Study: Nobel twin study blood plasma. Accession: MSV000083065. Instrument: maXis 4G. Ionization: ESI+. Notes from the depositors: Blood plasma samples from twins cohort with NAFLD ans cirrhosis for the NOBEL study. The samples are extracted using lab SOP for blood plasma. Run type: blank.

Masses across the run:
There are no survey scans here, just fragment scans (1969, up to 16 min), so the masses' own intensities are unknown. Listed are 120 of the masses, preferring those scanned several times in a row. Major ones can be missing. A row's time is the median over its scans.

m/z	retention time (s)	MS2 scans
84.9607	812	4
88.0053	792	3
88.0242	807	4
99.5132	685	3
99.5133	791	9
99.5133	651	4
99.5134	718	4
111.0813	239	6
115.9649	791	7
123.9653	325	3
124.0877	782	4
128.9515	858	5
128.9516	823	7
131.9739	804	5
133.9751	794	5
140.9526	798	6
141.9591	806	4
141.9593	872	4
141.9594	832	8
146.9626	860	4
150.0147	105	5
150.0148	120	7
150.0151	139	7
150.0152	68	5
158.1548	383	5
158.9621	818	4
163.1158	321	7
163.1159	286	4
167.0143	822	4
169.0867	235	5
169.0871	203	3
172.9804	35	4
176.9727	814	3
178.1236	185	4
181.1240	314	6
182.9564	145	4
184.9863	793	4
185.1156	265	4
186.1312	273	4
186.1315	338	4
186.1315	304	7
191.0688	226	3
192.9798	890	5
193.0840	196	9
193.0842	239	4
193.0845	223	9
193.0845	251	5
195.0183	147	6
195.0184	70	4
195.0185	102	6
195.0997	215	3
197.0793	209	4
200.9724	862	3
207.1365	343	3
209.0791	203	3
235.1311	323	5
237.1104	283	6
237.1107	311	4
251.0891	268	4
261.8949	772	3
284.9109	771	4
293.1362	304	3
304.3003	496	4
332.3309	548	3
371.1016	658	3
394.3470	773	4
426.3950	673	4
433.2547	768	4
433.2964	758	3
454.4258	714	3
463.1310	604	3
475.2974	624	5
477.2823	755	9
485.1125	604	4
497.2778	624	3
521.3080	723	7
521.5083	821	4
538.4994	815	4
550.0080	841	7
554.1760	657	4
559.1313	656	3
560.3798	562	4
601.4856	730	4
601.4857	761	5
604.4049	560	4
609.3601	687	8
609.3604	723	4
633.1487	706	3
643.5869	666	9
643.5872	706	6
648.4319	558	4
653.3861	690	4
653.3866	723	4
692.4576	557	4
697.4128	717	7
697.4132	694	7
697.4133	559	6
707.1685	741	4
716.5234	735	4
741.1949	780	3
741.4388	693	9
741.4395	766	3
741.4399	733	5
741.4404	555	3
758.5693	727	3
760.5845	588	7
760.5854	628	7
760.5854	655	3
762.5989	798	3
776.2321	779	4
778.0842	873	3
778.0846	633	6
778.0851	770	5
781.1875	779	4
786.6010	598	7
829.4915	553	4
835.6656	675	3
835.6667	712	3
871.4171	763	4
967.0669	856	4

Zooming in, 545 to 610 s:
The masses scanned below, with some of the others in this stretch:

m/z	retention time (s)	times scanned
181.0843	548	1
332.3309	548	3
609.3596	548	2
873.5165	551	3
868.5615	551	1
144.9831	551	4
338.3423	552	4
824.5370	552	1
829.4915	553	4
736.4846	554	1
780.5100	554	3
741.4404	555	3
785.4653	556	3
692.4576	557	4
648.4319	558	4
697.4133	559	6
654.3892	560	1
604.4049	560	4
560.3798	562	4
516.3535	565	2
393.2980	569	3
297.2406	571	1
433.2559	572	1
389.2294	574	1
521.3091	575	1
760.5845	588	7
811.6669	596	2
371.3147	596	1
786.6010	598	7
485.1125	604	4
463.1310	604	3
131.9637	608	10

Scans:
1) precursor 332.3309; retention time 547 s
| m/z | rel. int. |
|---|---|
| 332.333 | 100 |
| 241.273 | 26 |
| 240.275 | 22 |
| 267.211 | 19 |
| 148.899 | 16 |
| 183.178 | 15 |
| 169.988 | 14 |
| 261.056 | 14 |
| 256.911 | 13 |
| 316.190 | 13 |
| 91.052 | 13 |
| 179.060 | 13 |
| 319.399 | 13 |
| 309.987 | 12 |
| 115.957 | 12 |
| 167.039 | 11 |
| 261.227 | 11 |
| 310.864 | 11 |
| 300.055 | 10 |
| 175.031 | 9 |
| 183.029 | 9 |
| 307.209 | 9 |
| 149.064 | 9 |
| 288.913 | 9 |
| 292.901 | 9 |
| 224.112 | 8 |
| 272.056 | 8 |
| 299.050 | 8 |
Tentative composition C23H42N+. Some main peaks are unassigned, so the spectrum may be mixed.

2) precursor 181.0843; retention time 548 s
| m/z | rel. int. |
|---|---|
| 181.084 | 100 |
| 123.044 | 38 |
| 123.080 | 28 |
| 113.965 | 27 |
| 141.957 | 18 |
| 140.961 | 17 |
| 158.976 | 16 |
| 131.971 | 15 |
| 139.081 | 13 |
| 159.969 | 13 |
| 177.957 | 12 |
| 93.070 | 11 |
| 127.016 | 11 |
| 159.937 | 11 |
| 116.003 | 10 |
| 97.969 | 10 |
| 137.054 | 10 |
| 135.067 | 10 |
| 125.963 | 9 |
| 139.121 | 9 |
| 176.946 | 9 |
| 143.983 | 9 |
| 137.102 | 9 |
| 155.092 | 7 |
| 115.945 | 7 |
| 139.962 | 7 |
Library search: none. Formula: undetermined.

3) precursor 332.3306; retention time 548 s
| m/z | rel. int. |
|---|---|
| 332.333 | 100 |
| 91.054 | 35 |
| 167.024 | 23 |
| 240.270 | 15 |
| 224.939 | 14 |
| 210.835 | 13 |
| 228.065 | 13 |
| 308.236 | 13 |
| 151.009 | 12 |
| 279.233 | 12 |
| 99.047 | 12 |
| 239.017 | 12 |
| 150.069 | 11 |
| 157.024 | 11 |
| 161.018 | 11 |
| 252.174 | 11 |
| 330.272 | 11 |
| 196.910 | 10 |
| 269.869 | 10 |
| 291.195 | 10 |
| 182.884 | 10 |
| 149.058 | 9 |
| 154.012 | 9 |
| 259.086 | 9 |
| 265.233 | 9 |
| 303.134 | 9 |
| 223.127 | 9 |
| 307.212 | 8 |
Tentatively Benzyl-dimethyl-tetradecylammonium, CCCCCCCCCCCCCC[N+](C)(C)Cc1ccccc1 or a related isomer (C23H42N, [M]+). Some main peaks are unassigned, so the spectrum may be mixed.

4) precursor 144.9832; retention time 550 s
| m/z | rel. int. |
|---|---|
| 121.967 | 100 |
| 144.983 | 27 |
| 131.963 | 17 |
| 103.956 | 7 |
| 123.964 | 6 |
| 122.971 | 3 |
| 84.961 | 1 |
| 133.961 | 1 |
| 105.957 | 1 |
Tentative composition C5H2N2NaS+. The call may need more than this one scan. Some main peaks are unassigned, so the spectrum may be mixed.

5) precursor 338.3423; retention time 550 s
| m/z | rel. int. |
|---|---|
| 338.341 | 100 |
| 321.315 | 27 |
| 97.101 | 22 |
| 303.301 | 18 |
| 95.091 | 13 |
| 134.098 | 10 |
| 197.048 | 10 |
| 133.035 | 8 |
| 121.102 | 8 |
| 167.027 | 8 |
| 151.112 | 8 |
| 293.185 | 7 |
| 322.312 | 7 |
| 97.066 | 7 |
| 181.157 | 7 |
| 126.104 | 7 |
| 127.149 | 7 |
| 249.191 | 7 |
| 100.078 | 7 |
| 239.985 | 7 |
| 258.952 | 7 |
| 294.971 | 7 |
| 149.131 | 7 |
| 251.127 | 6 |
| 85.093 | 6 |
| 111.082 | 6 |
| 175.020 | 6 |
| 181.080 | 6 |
Tentatively the lipid FA 22:1 amide (C22H43NO, [M+H]+).

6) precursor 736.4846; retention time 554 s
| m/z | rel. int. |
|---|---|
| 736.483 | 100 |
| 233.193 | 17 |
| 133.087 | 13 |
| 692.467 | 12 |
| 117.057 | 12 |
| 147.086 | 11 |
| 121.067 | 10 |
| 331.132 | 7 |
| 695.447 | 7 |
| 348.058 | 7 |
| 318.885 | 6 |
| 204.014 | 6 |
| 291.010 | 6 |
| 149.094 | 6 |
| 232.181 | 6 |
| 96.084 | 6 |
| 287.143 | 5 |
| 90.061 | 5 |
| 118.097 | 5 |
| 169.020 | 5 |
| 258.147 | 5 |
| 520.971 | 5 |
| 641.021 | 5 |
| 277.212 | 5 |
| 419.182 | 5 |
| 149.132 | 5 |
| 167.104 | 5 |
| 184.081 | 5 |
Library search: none. Formula: undetermined.

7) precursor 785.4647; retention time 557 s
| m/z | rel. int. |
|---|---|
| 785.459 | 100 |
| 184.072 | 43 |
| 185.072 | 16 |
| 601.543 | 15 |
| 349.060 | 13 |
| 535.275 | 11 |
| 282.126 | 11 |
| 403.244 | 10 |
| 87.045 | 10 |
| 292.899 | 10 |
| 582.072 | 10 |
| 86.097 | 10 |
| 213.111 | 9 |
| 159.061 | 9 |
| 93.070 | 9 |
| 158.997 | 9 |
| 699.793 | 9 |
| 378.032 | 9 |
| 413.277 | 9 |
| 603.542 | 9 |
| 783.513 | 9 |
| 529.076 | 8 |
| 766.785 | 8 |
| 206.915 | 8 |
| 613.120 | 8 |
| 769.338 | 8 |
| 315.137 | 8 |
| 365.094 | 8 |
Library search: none. Formula: undetermined.

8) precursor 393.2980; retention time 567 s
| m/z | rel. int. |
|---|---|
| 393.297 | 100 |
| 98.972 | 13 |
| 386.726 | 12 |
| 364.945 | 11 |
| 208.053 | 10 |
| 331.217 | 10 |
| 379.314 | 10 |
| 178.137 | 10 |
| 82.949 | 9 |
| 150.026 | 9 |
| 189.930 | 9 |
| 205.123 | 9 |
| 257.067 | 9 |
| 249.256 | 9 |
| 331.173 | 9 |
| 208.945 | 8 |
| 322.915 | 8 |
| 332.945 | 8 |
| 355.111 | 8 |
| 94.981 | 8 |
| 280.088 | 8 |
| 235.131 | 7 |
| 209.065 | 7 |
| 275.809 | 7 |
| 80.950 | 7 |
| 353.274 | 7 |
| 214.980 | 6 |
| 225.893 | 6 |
Tentative composition C24H41O4+. This scan alone may not settle the call.

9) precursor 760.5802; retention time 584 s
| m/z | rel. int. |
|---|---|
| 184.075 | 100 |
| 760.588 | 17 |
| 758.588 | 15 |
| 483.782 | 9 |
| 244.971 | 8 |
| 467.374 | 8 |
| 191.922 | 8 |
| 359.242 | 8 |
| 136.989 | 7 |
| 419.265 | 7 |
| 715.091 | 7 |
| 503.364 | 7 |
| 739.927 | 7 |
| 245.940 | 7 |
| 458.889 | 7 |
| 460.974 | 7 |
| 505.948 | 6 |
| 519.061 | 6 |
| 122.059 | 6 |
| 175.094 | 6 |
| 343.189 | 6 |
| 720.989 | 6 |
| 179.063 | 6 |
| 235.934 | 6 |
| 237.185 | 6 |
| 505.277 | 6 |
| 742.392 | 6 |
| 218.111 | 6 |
Likely formula C42H82NO8P ([M+H]+, ion C42H83NO8P+). (p = 0.80). Class: Glycerophospholipids. This scan alone may not settle the call.
Peak formulas, by exact mass:
  m/z 760.588 precursor
  m/z 467.374 C28H51O5+
  m/z 237.185 C15H25O2+
  m/z 184.075 C12H10NO+

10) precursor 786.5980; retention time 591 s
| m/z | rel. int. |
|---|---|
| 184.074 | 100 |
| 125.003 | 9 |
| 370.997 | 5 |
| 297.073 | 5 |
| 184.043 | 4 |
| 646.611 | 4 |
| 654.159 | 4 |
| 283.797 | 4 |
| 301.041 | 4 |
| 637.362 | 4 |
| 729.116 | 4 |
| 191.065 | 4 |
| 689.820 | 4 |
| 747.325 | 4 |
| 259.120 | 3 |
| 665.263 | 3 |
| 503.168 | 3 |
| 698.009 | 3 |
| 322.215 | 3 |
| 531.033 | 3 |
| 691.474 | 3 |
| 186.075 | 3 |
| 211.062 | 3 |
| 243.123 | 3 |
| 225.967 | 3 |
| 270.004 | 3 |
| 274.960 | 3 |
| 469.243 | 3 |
[M+H]+ of PC 36:2, C44H84NO8P (rule-based lipid annotation). Only the total of carbons and double bonds is known.
Peak formulas, by exact mass:
  m/z 646.611 C42H80NO3+
  m/z 297.073 C10H18O8P+
  m/z 184.074 C5H15NO4P+

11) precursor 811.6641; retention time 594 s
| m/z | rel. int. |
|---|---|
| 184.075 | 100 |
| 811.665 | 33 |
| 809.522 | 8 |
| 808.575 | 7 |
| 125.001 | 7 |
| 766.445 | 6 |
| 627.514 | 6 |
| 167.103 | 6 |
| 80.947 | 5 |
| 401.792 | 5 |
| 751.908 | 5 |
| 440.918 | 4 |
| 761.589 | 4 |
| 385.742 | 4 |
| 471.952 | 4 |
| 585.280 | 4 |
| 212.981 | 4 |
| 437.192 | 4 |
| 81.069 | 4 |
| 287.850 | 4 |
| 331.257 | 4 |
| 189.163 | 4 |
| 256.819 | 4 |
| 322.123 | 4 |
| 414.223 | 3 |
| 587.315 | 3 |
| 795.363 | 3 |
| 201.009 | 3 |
[M+H]+ of SM 42:3;O2, C47H91N2O6P (rule-based lipid annotation).
Peak formulas, by exact mass:
  m/z 811.665 precursor
  m/z 627.514 C37H72O5P+

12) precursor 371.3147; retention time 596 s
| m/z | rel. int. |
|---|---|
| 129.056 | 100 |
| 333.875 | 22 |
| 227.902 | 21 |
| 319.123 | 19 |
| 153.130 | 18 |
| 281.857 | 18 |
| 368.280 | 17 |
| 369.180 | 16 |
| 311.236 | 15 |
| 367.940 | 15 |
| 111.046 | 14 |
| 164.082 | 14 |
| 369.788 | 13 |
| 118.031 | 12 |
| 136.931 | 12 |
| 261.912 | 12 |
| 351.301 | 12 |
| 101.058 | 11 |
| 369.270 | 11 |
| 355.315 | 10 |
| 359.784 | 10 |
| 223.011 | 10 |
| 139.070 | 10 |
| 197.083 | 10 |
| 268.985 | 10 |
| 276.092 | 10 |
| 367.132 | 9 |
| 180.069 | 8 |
Tentative composition C22H43O4+. This scan alone may not settle the call. Some main peaks are unassigned, so the spectrum may be mixed.

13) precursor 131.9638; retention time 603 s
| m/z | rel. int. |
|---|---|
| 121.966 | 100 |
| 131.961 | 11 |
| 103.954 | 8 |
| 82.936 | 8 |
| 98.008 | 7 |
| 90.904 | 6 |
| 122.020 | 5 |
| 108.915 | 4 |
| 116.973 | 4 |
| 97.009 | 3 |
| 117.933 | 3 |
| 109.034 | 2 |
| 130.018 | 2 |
Reads as inorganic or metal-containing ion. (p = 0.80)

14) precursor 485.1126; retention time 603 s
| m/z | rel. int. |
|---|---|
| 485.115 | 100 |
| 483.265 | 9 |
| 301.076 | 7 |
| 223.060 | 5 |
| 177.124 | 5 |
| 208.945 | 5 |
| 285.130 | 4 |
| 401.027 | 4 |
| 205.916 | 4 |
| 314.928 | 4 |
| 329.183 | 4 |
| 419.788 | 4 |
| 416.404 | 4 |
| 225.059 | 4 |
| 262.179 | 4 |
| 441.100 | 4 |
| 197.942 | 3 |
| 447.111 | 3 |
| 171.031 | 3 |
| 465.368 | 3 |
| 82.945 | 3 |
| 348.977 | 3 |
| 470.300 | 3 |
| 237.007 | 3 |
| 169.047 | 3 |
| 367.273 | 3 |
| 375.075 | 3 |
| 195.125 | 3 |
Ion formula C23H21F3N2NaO3S+; adduct and structure open. Another ion of the same compound would help confirm this.

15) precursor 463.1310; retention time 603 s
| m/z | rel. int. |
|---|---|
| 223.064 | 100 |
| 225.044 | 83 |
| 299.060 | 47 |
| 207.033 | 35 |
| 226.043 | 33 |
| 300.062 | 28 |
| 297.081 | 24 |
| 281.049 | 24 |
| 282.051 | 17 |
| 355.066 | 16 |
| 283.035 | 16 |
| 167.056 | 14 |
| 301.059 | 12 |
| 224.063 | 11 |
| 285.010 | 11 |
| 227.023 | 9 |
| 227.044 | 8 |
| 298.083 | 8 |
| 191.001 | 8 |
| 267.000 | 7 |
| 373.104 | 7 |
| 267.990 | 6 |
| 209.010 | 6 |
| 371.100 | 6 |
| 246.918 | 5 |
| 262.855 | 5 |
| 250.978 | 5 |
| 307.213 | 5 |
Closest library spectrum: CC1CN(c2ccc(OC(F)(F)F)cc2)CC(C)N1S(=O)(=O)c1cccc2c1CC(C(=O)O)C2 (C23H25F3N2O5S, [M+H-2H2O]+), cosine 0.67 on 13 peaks; too weak to name it. Formula: undetermined.

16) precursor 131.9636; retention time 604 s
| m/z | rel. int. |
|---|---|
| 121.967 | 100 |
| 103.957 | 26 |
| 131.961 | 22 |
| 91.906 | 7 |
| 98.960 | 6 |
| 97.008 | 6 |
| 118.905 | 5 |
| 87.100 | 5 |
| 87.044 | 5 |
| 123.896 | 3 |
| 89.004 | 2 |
Reads as inorganic or metal-containing ion. (p = 0.80)

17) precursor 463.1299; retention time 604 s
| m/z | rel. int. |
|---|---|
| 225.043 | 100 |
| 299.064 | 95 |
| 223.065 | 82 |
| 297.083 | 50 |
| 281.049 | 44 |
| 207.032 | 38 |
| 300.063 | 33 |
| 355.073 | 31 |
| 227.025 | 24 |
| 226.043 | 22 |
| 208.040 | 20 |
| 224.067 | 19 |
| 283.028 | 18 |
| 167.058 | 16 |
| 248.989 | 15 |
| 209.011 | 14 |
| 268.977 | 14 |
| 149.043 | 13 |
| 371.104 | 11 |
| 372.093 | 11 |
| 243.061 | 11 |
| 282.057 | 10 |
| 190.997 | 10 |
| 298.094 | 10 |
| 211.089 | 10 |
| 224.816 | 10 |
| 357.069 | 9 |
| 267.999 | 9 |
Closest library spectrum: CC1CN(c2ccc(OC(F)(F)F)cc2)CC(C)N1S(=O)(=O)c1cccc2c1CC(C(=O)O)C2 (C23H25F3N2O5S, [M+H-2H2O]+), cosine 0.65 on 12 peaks; too weak to name it. Formula: undetermined.

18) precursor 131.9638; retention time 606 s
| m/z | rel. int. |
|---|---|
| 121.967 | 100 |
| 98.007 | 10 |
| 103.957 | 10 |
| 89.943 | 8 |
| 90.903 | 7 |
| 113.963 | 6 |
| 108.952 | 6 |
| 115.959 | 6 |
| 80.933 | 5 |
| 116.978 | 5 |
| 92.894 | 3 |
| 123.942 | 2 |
Reads as inorganic or metal-containing ion. (p = 0.80)

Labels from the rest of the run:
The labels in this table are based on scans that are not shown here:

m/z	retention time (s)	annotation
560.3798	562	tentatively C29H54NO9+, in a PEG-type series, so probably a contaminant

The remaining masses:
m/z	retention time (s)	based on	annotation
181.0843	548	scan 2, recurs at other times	unassigned (perhaps background, or a peak's tail)
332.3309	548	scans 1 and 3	tentatively Benzyl-dimethyl-tetradecylammonium or an isomer, C23H42N [M]+ (the spectrum may be mixed), usually a lab contaminant
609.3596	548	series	likely an ethoxylated polymer, in a series 44.026 Da apart in neutral mass
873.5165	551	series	likely an ethoxylated polymer, in a series 44.026 Da apart in neutral mass
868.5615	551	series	likely an ethoxylated polymer, in a series 44.026 Da apart in neutral mass
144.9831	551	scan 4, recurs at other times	tentatively C5H2N2NaS+ (the spectrum may be mixed) (perhaps background, or a peak's tail)
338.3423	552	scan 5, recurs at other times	tentatively FA 22:1 amide, C22H43NO [M+H]+, usually a lab contaminant (perhaps background, or a peak's tail)
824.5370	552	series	likely an ethoxylated polymer, in a series 44.026 Da apart in neutral mass
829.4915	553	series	likely an ethoxylated polymer, in a series 44.026 Da apart in neutral mass
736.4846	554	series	likely an ethoxylated polymer, in a series 44.026 Da apart in neutral mass
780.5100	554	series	likely an ethoxylated polymer, in a series 44.026 Da apart in neutral mass
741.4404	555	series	likely an ethoxylated polymer, in a series 44.026 Da apart in neutral mass
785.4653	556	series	likely an ethoxylated polymer, in a series 44.026 Da apart in neutral mass
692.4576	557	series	likely an ethoxylated polymer, in a series 44.026 Da apart in neutral mass
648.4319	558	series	likely an ethoxylated polymer, in a series 44.026 Da apart in neutral mass
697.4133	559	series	likely an ethoxylated polymer, in a series 44.026 Da apart in neutral mass
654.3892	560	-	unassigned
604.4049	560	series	likely an ethoxylated polymer, in a series 44.026 Da apart in neutral mass
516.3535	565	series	likely an ethoxylated polymer, in a series 44.026 Da apart in neutral mass
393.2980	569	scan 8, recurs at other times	tentatively C24H41O4+ (perhaps background, or a peak's tail)
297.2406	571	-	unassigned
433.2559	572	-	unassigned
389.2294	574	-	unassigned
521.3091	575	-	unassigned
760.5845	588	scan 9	probably C42H82NO8P [M+H]+
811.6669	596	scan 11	SM 42:3;O2, C47H91N2O6P [M+H]+
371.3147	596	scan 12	tentatively C22H43O4+ (the spectrum may be mixed)
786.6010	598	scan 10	PC 36:2, C44H84NO8P [M+H]+
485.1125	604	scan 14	probably C23H21F3N2NaO3S+
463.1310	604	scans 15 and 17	unassigned
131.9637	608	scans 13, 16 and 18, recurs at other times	probably an inorganic or metal-containing ion (perhaps background, or a peak's tail)